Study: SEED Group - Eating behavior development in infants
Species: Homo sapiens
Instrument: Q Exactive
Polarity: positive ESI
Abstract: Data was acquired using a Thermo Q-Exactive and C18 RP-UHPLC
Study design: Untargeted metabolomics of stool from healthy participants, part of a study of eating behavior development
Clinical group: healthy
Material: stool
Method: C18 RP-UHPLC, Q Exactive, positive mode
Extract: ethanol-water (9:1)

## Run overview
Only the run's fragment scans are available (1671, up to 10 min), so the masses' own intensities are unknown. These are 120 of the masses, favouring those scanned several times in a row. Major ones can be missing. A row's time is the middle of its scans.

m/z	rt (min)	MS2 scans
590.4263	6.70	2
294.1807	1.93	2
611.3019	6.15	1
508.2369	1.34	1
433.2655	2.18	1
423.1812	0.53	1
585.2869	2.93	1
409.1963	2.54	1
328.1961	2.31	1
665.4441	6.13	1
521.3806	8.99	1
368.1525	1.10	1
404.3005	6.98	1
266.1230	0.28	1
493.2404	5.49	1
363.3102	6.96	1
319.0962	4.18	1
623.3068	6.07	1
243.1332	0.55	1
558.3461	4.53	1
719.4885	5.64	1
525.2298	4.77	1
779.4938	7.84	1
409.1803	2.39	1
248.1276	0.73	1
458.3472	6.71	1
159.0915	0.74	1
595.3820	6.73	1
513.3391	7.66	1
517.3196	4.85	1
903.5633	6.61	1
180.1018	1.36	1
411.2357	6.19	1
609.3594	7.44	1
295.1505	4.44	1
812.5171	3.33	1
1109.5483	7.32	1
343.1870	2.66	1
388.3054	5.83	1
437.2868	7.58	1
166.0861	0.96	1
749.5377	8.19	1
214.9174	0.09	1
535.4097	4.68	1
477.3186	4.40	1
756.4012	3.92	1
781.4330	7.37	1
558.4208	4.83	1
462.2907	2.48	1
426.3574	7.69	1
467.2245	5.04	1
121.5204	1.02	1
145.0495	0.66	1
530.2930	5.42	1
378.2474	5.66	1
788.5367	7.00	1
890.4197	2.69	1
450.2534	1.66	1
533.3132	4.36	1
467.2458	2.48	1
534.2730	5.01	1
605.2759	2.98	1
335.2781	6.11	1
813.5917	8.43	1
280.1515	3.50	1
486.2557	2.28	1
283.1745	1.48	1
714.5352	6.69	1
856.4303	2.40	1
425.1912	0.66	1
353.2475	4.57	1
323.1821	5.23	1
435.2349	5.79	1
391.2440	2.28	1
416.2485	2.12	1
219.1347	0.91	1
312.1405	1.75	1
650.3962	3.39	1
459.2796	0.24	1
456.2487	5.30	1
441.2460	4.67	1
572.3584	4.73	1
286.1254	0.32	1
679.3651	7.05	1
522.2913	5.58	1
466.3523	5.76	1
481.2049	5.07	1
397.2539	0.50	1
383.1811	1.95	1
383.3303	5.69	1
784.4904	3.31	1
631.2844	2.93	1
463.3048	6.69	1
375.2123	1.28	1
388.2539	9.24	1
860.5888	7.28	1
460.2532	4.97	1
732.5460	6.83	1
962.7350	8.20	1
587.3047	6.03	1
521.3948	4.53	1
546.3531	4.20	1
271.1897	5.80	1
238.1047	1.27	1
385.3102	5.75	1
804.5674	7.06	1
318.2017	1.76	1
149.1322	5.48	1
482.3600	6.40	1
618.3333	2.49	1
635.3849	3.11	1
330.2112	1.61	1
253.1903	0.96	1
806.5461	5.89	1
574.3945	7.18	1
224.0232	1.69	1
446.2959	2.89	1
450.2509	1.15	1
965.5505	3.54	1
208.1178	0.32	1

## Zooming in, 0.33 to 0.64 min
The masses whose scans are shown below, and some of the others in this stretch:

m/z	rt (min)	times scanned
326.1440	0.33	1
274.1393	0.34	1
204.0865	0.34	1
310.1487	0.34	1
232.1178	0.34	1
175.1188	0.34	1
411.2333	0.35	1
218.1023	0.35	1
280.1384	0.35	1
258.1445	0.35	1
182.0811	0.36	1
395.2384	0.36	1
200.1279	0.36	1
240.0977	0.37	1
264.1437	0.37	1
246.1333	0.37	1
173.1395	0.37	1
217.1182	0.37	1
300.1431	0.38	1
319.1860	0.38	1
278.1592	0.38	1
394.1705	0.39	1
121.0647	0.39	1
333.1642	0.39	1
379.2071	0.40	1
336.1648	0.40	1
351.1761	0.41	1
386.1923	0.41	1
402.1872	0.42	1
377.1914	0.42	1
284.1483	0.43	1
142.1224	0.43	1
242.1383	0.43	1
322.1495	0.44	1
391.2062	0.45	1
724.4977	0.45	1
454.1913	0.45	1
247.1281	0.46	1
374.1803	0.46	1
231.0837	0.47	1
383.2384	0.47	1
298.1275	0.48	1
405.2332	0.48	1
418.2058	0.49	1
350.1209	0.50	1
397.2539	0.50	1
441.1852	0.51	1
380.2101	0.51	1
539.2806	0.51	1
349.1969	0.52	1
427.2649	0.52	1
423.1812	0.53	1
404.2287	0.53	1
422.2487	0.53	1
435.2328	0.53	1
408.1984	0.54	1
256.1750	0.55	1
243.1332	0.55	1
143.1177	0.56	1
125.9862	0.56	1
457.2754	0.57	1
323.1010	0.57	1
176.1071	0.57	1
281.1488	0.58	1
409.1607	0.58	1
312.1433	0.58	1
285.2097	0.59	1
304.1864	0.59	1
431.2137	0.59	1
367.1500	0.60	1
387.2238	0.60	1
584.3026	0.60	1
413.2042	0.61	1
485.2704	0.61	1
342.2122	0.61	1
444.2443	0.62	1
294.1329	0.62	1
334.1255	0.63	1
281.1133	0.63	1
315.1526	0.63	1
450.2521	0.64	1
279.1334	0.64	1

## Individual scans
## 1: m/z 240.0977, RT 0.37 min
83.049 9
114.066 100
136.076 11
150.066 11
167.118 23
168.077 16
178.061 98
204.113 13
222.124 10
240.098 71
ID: Tentative composition C10H14N3O4+. Confidence 0.67.
Annotated peaks:
83.049 C5H7O+
114.066 C4H8N3O+
136.076 C8H10NO+
150.066 C7H8N3O+
168.077 C7H10N3O2+
178.061 C8H8N3O2+
240.098 C10H14N3O4+ precursor

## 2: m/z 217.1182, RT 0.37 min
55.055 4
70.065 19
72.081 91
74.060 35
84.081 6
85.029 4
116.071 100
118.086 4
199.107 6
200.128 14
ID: Ion C9H17N2O4+, likely [M+H]+ of C9H16N2O4; structure open. Confidence 1.00. Likely class: Carboxylic acids and derivatives.
Annotated peaks:
70.065 C4H8N+
72.081 C4H10N+
74.060 C3H8NO+
84.081 C5H10N+
116.071 C5H10NO2+
199.107 C9H15N2O3+

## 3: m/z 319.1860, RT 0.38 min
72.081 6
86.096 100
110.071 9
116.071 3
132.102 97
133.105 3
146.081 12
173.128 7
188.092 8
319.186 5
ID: Ion C14H27N2O6+, likely [M+H]+ of C14H26N2O6; structure open. Confidence 0.97.
Annotated peaks:
72.081 C4H10N+
86.096 C5H12N+
132.102 C6H14NO2+
146.081 C6H12NO3+
173.128 C8H17N2O2+
188.092 C8H14NO4+
319.186 C14H27N2O6+ precursor

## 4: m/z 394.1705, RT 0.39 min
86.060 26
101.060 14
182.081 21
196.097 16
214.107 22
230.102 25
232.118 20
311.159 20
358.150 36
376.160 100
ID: The ion is C16H28NO10+. Confidence 0.99.
Annotated peaks:
86.060 C4H8NO+
101.060 C5H9O2+
182.081 C9H12NO3+
196.097 C10H14NO3+
214.107 C10H16NO4+
230.102 C10H16NO5+
232.118 C10H18NO5+
358.150 C16H24NO8+
376.160 C16H26NO9+

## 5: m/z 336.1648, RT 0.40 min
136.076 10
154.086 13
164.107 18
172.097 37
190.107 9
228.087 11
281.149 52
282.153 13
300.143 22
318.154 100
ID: Tentative composition C14H26NO8+. Confidence 0.70.
Annotated peaks:
136.076 C8H10NO+
154.086 C8H12NO2+
164.107 C10H14NO+
172.097 C8H14NO3+
190.107 C8H16NO4+
300.143 C14H22NO6+
318.154 C14H24NO7+

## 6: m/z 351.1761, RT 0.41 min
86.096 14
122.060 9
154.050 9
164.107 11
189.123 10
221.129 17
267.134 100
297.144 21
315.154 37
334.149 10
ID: Ion C14H27N2O8+, likely [M+H]+ of C14H26N2O8; structure open. Confidence 0.91.
Annotated peaks:
86.096 C5H12N+
122.060 C7H8NO+
154.050 C7H8NO3+
164.107 C10H14NO+
189.123 C8H17N2O3+
221.129 C12H17N2O2+
267.134 C13H19N2O4+
297.144 C14H21N2O5+
315.154 C14H23N2O6+
334.149 C14H24NO8+

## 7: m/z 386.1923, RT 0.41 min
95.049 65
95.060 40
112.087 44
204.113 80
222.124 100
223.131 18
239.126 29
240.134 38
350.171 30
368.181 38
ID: Neutral losses: H2O to 368.181, 2 H2O to 350.171, C6H10O4 to 240.134. Formula candidates: C17H28N3O7+, score 0.89. If right, neutral C17H27N3O7, [M+H]+. Assuming C17H28N3O7+: peaks explained: 368.181 C17H26N3O6+, 350.171 C17H24N3O5+, 240.134 C11H18N3O3+, 222.124 C11H16N3O2+, 204.113 C11H14N3O+, 112.087 C5H10N3+, 95.060 C5H7N2+, 95.049 C6H7O+. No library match.

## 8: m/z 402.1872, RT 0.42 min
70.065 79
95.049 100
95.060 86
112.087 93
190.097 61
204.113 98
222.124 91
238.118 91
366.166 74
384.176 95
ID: Tentative composition C17H28N3O8+. Confidence 0.74.
Annotated peaks:
70.065 C4H8N+
95.049 C6H7O+
95.060 C5H7N2+
112.087 C5H10N3+
190.097 C10H12N3O+
204.113 C11H14N3O+
222.124 C11H16N3O2+
238.118 C11H16N3O3+
366.166 C17H24N3O6+
384.176 C17H26N3O7+

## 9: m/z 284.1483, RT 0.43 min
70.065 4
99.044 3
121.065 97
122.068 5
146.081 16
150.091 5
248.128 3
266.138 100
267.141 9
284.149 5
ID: Ion C14H22NO5+, likely [M+H]+ of C14H21NO5; structure open. Confidence 0.90.
Annotated peaks:
70.065 C4H8N+
121.065 C8H9O+
146.081 C6H12NO3+
150.091 C9H12NO+
266.138 C14H20NO4+
284.149 C14H22NO5+ precursor

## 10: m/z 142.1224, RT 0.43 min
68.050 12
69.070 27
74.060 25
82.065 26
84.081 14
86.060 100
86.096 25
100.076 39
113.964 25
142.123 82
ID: The ion is C8H16NO+. Confidence 0.99.
Annotated peaks:
68.050 C4H6N+
69.070 C5H9+
74.060 C3H8NO+
82.065 C5H8N+
84.081 C5H10N+
86.060 C4H8NO+
86.096 C5H12N+
100.076 C5H10NO+
142.123 C8H16NO+ precursor

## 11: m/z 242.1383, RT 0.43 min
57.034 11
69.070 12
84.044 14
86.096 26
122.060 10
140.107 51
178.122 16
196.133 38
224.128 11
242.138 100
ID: The ion is C12H20NO4+. Confidence 1.00.
Annotated peaks:
57.034 C3H5O+
69.070 C5H9+
84.044 C4H6NO+
86.096 C5H12N+
122.060 C7H8NO+
140.107 C8H14NO+
178.122 C11H16NO+
196.133 C11H18NO2+
224.128 C12H18NO3+
242.138 C12H20NO4+ precursor

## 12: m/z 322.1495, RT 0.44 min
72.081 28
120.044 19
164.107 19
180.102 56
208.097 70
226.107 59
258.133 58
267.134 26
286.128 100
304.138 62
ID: Ion C13H24NO8+, likely [M+H]+ of C13H23NO8; structure open. Confidence 0.99.
Annotated peaks:
72.081 C4H10N+
120.044 C7H6NO+
164.107 C10H14NO+
180.102 C10H14NO2+
208.097 C11H14NO3+
226.107 C11H16NO4+
258.133 C12H20NO5+
286.128 C13H20NO6+
304.138 C13H22NO7+

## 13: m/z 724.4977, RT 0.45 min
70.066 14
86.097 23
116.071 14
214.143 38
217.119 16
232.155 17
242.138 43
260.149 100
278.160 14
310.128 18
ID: Low-mass fragments fit 116.071 C5H10NO2+, 86.097 C5H12N+, 70.066 C4H8N+. Commonly read as 86.097 (leucine or isoleucine immonium), though other structures fit. No formula scored well. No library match.

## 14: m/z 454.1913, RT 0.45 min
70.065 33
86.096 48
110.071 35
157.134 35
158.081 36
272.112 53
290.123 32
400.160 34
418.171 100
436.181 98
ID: Tentative composition C18H32NO12+. Confidence 0.83.
Annotated peaks:
70.065 C4H8N+
86.096 C5H12N+
158.081 C7H12NO3+
272.112 C12H18NO6+
290.123 C12H20NO7+
400.160 C18H26NO9+
418.171 C18H28NO10+
436.181 C18H30NO11+

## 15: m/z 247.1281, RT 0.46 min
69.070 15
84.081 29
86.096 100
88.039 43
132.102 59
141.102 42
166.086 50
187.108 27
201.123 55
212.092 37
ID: [M+H]+, C10H18N2O5, C(C(C)C)C(NC(=O)C(N)CC(=O)O)C(=O)O, aspartylleucine [level 2] No standard was run, so an isomer is possible.
Annotated peaks:
69.070 C5H9+
84.081 C5H10N+
86.096 C5H12N+
88.039 C3H6NO2+
132.102 C6H14NO2+
141.102 C7H13N2O+
166.086 C9H12NO2+
187.108 C8H15N2O3+
201.123 C9H17N2O3+
212.092 C10H14NO4+

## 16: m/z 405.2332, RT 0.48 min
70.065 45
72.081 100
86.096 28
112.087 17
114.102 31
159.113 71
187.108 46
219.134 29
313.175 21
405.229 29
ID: Ion C17H33N4O7+, likely [M+H]+ of C17H32N4O7; structure open. Confidence 0.95. Likely class: Polypeptides.
Annotated peaks:
70.065 C4H8N+
72.081 C4H10N+
86.096 C5H12N+
112.087 C5H10N3+
114.102 C5H12N3+
159.113 C7H15N2O2+
187.108 C8H15N2O3+
219.134 C9H19N2O4+
313.175 C15H25N2O5+

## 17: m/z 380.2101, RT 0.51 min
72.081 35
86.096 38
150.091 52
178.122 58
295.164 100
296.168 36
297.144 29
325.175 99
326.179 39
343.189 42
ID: Low-mass fragments fit 150.091 C9H12NO+, 86.096 C5H12N+, 72.081 C4H10N+. Commonly read as 86.096 (leucine or isoleucine immonium), though other structures fit. No formula scored well. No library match.

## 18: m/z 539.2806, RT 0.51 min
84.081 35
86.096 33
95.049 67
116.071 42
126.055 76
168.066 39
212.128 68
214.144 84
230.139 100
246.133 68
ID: Formula candidates: C23H43N2O12+, score 0.72. If right, neutral C23H42N2O12, [M+H]+. Assuming C23H43N2O12+: peaks explained: 246.133 C11H20NO5+, 230.139 C11H20NO4+, 214.144 C11H20NO3+, 212.128 C11H18NO3+, 168.066 C8H10NO3+, 126.055 C6H8NO2+, 116.071 C5H10NO2+, 95.049 C6H7O+, 86.096 C5H12N+, 84.081 C5H10N+. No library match.

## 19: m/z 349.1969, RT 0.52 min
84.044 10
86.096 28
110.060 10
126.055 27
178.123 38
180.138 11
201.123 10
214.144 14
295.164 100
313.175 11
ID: Tentative composition C15H29N2O7+. This ion alone may not settle the call. Confidence 0.76.
Annotated peaks:
84.044 C4H6NO+
86.096 C5H12N+
110.060 C6H8NO+
126.055 C6H8NO2+
178.123 C11H16NO+
180.138 C11H18NO+
201.123 C9H17N2O3+
214.144 C11H20NO3+
295.164 C15H23N2O4+
313.175 C15H25N2O5+

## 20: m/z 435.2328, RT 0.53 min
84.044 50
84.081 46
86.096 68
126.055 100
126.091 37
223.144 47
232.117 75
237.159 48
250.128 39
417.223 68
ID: Tentative composition C19H35N2O9+. Confidence 0.59.
Annotated peaks:
84.044 C4H6NO+
84.081 C5H10N+
86.096 C5H12N+
126.055 C6H8NO2+
126.091 C7H12NO+
223.144 C12H19N2O2+
232.117 C10H18NO5+
237.159 C13H21N2O2+
250.128 C10H20NO6+
417.223 C19H33N2O8+

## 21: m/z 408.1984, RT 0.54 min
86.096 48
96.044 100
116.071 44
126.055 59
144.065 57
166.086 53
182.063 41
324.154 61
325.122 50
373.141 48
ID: Ion C16H30N3O9+, likely [M+H]+ of C16H29N3O9; structure open. Confidence 0.89.
Annotated peaks:
86.096 C5H12N+
96.044 C5H6NO+
116.071 C5H10NO2+
126.055 C6H8NO2+
144.065 C6H10NO3+
166.086 C9H12NO2+
324.154 C15H22N3O5+

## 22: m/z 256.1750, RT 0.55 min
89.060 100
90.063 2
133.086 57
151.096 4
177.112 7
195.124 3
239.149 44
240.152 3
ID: Likely pentaethylene glycol, OCCOCCOCCOCCOCCO or a close isomer (C10H22O6, [M+NH4]+). Confidence 0.75. Likely class: Organooxygen compounds.
Candidates for C10H22O6 [M+NH4]+, with the chance of each:
0.46 pentaethylene glycol, OCCOCCOCCOCCOCCO
0.54 something else
Annotated peaks:
89.060 C4H9O2+
151.096 C6H15O4+
177.112 C8H17O4+
239.149 C10H23O6+

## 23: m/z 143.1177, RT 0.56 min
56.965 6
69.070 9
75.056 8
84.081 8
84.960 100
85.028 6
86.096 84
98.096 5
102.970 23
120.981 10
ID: Tentative composition C7H15N2O+. Much of the strong signal is not assigned to this ion.

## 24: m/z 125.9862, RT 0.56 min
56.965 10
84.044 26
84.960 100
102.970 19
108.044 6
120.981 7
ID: Likely calcium adduct ion: CaC3H4NO2+. Confidence 0.65.

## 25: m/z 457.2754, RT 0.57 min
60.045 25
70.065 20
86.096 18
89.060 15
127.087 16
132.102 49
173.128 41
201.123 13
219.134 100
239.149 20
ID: Low-mass fragments fit 173.128 C8H17N2O2+, 132.102 C6H14NO2+, 127.087 C6H11N2O+, 89.060 C4H9O2+, 86.096 C5H12N+, 70.065 C4H8N+, 60.045 C2H6NO+. Commonly read as 89.060 (polyethylene glycol unit), 86.096 (leucine or isoleucine immonium), 70.065 (proline immonium), though other structures fit. Formula candidates: C19H41N2O10+, score 0.10. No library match.

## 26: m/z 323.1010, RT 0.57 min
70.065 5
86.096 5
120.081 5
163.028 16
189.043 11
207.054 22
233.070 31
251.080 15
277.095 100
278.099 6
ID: Reads as metal adduct ion. Confidence 0.51.

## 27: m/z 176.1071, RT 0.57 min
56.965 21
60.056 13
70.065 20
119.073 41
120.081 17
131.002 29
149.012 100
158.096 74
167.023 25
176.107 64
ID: Tentative composition C11H14NO+.

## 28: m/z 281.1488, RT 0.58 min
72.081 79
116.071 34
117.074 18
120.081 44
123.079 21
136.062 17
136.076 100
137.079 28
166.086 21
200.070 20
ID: Ion C14H21N2O4+, likely [M+H]+ of C14H20N2O4; structure open. Confidence 0.98.
Candidates for C14H20N2O4 [M+H]+, with the chance of each:
0.08 Tyrosyl-Valine, CC(C)C(NC(=O)C(N)Cc1ccc(O)cc1)C(=O)O
0.05 Val-Tyr, CC(C)C(N)C(=O)NC(Cc1ccc(O)cc1)C(=O)O
0.87 something else
Annotated peaks:
72.081 C4H10N+
116.071 C5H10NO2+
120.081 C8H10N+
136.076 C8H10NO+
166.086 C9H12NO2+
200.070 C12H10NO2+

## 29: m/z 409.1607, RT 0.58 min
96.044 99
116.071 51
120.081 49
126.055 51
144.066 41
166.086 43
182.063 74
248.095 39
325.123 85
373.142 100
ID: Low-mass fragments fit 144.066 C6H10NO3+, 126.055 C6H8NO2+, 120.081 C8H10N+, 116.071 C5H10NO2+, 96.044 C5H6NO+. Commonly read as 120.081 (phenylalanine immonium), though other structures fit. No formula scored well. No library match.

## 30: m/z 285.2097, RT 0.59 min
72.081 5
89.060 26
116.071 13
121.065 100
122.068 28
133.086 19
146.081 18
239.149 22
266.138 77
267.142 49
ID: Tentative composition C12H30NO6+. What was isolated is the M+1 isotope of that ion. Confidence 0.75.

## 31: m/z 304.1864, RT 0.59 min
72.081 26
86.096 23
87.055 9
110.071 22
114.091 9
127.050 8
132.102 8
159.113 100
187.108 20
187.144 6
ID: Ion C13H26N3O5+, likely [M+H]+ of C13H25N3O5; structure open. Confidence 0.98.
Candidates for C13H25N3O5 [M+H]+, with the chance of each:
0.32 Ser-Val-Val, CC(C)C(NC(=O)C(NC(=O)C(N)CO)C(C)C)C(=O)O
0.68 something else
Annotated peaks:
72.081 C4H10N+
86.096 C5H12N+
87.055 C3H7N2O+
110.071 C5H8N3+
114.091 C6H12NO+
127.050 C5H7N2O2+
132.102 C6H14NO2+
159.113 C7H15N2O2+
187.108 C8H15N2O3+
187.144 C9H19N2O2+

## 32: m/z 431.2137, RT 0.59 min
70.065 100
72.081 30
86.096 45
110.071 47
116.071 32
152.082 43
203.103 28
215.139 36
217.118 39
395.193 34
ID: Ion C18H31N4O8+, likely [M+H]+ of C18H30N4O8; structure open. Confidence 0.76.
Annotated peaks:
70.065 C4H8N+
72.081 C4H10N+
86.096 C5H12N+
110.071 C5H8N3+
116.071 C5H10NO2+
152.082 C7H10N3O+
203.103 C8H15N2O4+
215.139 C10H19N2O3+
217.118 C9H17N2O4+
395.193 C18H27N4O6+

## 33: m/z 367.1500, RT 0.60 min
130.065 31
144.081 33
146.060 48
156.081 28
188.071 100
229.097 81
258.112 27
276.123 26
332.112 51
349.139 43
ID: [M+H]+ of C17H22N2O7. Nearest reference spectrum 1-beta-D-Glucopyranosyl-L-tryptophan, NC(Cc1cn(C2OC(CO)C(O)C(O)C2O)c2ccccc12)C(=O)O; the fit is partial, so an isomer is as likely.
Annotated peaks:
130.065 C9H8N+
144.081 C10H10N+
146.060 C9H8NO+
156.081 C11H10N+
188.071 C11H10NO2+
229.097 C13H13N2O2+
258.112 C15H16NO3+
276.123 C15H18NO4+
332.112 C17H18NO6+

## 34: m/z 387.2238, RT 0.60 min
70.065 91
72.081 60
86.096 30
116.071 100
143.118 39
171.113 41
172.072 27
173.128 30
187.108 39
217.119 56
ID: Ion C17H31N4O6+, likely [M+H]+ of C17H30N4O6; structure open. This scan alone may not settle the call. Confidence 0.89.
Annotated peaks:
70.065 C4H8N+
72.081 C4H10N+
86.096 C5H12N+
116.071 C5H10NO2+
143.118 C7H15N2O+
171.113 C8H15N2O2+
172.072 C6H10N3O3+
173.128 C8H17N2O2+
187.108 C8H15N2O3+
217.119 C9H17N2O4+

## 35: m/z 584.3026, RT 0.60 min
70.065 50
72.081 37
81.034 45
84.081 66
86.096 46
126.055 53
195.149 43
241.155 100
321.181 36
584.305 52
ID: Low-mass fragments fit 126.055 C6H8NO2+, 86.096 C5H12N+, 84.081 C5H10N+, 81.034 C5H5O+, 72.081 C4H10N+, 70.065 C4H8N+. Commonly read as 86.096 (leucine or isoleucine immonium), 84.081 (lysine or pipecolate immonium), 70.065 (proline immonium), though other structures fit. No formula scored well. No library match.

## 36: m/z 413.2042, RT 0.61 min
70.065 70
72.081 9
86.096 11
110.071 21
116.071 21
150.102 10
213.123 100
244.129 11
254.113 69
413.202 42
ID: Comes out with scan 32, and together they fit one molecule, C18H30N4O8, as [M+H]+ there and [M+H-H2O]+ here. So this ion is probably C18H29N4O7+.
Annotated peaks:
70.065 C4H8N+
72.081 C4H10N+
86.096 C5H12N+
110.071 C5H8N3+
116.071 C5H10NO2+
150.102 C8H12N3+
213.123 C10H17N2O3+
244.129 C10H18N3O4+
254.113 C11H16N3O4+
413.202 C18H29N4O7+ precursor

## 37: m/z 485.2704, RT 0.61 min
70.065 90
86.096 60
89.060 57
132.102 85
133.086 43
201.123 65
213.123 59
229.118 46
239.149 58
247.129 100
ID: Low-mass fragments fit 132.102 C6H14NO2+, 89.060 C4H9O2+, 86.096 C5H12N+, 70.065 C4H8N+. Commonly read as 89.060 (polyethylene glycol unit), 86.096 (leucine or isoleucine immonium), 70.065 (proline immonium), though other structures fit. Formula candidates: C20H41N2O11+, score 0.27. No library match.

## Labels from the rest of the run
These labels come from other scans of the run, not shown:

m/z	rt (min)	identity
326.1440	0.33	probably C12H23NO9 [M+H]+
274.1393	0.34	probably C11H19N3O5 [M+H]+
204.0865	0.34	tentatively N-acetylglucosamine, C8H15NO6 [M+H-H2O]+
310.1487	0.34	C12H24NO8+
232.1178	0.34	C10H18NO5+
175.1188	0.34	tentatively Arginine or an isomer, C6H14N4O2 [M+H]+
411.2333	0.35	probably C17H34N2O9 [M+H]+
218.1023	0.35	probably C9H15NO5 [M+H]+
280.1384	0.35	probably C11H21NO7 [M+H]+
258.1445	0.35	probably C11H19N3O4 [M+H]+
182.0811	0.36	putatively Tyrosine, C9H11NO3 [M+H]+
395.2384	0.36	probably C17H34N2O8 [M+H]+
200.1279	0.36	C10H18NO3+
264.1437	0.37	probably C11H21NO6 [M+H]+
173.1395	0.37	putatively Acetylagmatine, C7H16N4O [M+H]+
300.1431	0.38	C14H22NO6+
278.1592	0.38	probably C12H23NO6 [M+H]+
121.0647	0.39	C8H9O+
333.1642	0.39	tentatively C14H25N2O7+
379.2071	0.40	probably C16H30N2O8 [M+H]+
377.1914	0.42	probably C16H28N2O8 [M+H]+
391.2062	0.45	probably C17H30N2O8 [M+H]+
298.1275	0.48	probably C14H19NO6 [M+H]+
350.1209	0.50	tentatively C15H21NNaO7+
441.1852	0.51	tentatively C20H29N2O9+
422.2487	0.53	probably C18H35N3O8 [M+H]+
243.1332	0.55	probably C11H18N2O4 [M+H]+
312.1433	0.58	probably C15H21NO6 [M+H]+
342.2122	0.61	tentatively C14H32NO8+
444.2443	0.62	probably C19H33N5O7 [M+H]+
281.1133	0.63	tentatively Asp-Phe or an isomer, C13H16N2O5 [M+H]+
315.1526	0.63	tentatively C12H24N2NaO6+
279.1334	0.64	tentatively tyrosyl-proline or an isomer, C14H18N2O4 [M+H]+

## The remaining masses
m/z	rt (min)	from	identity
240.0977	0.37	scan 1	tentatively C10H14N3O4+
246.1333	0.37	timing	probably [M+H-H2O]+ of the molecule that gives 264.1437 (C11H21NO6)
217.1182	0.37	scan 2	probably C9H16N2O4 [M+H]+
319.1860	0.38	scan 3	probably C14H26N2O6 [M+H]+
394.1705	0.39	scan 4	C16H28NO10+
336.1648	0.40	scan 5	tentatively C14H26NO8+
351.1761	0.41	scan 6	probably C14H26N2O8 [M+H]+
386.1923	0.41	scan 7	no label
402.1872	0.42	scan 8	tentatively C17H28N3O8+
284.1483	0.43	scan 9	probably C14H21NO5 [M+H]+
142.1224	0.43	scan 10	C8H16NO+
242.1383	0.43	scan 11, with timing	probably [M+H-2H2O]+ of the molecule that gives 278.1592 (C12H23NO6)
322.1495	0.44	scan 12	probably C13H23NO8 [M+H]+
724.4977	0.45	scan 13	no label
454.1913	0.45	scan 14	tentatively C18H32NO12+
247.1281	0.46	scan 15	putatively aspartylleucine or an isomer, C10H18N2O5 [M+H]+
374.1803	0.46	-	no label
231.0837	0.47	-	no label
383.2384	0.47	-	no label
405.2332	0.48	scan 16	probably C17H32N4O7 [M+H]+
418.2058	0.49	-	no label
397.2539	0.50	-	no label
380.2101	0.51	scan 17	no label
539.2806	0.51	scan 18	no label
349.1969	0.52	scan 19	tentatively C15H29N2O7+
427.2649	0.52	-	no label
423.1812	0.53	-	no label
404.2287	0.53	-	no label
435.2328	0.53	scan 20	tentatively C19H35N2O9+
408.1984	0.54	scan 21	probably C16H29N3O9 [M+H]+
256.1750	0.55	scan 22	likely pentaethylene glycol or an isomer, C10H22O6 [M+NH4]+, usually a lab contaminant
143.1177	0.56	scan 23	tentatively C7H15N2O+ (the spectrum may be mixed)
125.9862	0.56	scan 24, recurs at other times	probably a calcium adduct ion (perhaps background, or a peak's tail)
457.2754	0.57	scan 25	no label
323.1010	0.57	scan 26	probably a metal adduct ion
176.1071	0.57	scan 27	tentatively C11H14NO+
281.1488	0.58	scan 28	probably C14H20N2O4 [M+H]+
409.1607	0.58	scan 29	no label
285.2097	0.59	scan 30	perhaps an isotope peak of C12H30NO6+
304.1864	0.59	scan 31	probably C13H25N3O5 [M+H]+
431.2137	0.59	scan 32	probably C18H30N4O8 [M+H]+
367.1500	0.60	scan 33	tentatively 1-beta-D-Glucopyranosyl-L-tryptophan or an isomer, C17H22N2O7 [M+H]+
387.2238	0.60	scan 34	probably C17H30N4O6 [M+H]+
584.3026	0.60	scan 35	no label
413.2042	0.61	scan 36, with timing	probably [M+H-H2O]+ of the molecule that gives 431.2137 (C18H30N4O8)
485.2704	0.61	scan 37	no label
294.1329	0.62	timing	probably [M+H-H2O]+ of the molecule that gives 312.1433 (C15H21NO6)
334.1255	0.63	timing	probably [M+Na]+ of the molecule that gives 312.1433 (C15H21NO6)
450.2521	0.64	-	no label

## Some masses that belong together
- At 0.37 min, 2 masses probably come from one molecule, C11H21NO6: 264.1437 [M+H]+ and 246.1333 [M+H-H2O]+.
- At 0.38 min, 2 masses probably come from one molecule, C12H23NO6: 278.1592 [M+H]+ and 242.1383 [M+H-2H2O]+.
- At 0.58 min, 3 masses probably come from one molecule, C15H21NO6: 312.1433 [M+H]+, 334.1255 [M+Na]+ and 294.1329 [M+H-H2O]+.
- At 0.59 min, 2 masses probably come from one molecule, C18H30N4O8: 431.2137 [M+H]+ and 413.2042 [M+H-H2O]+.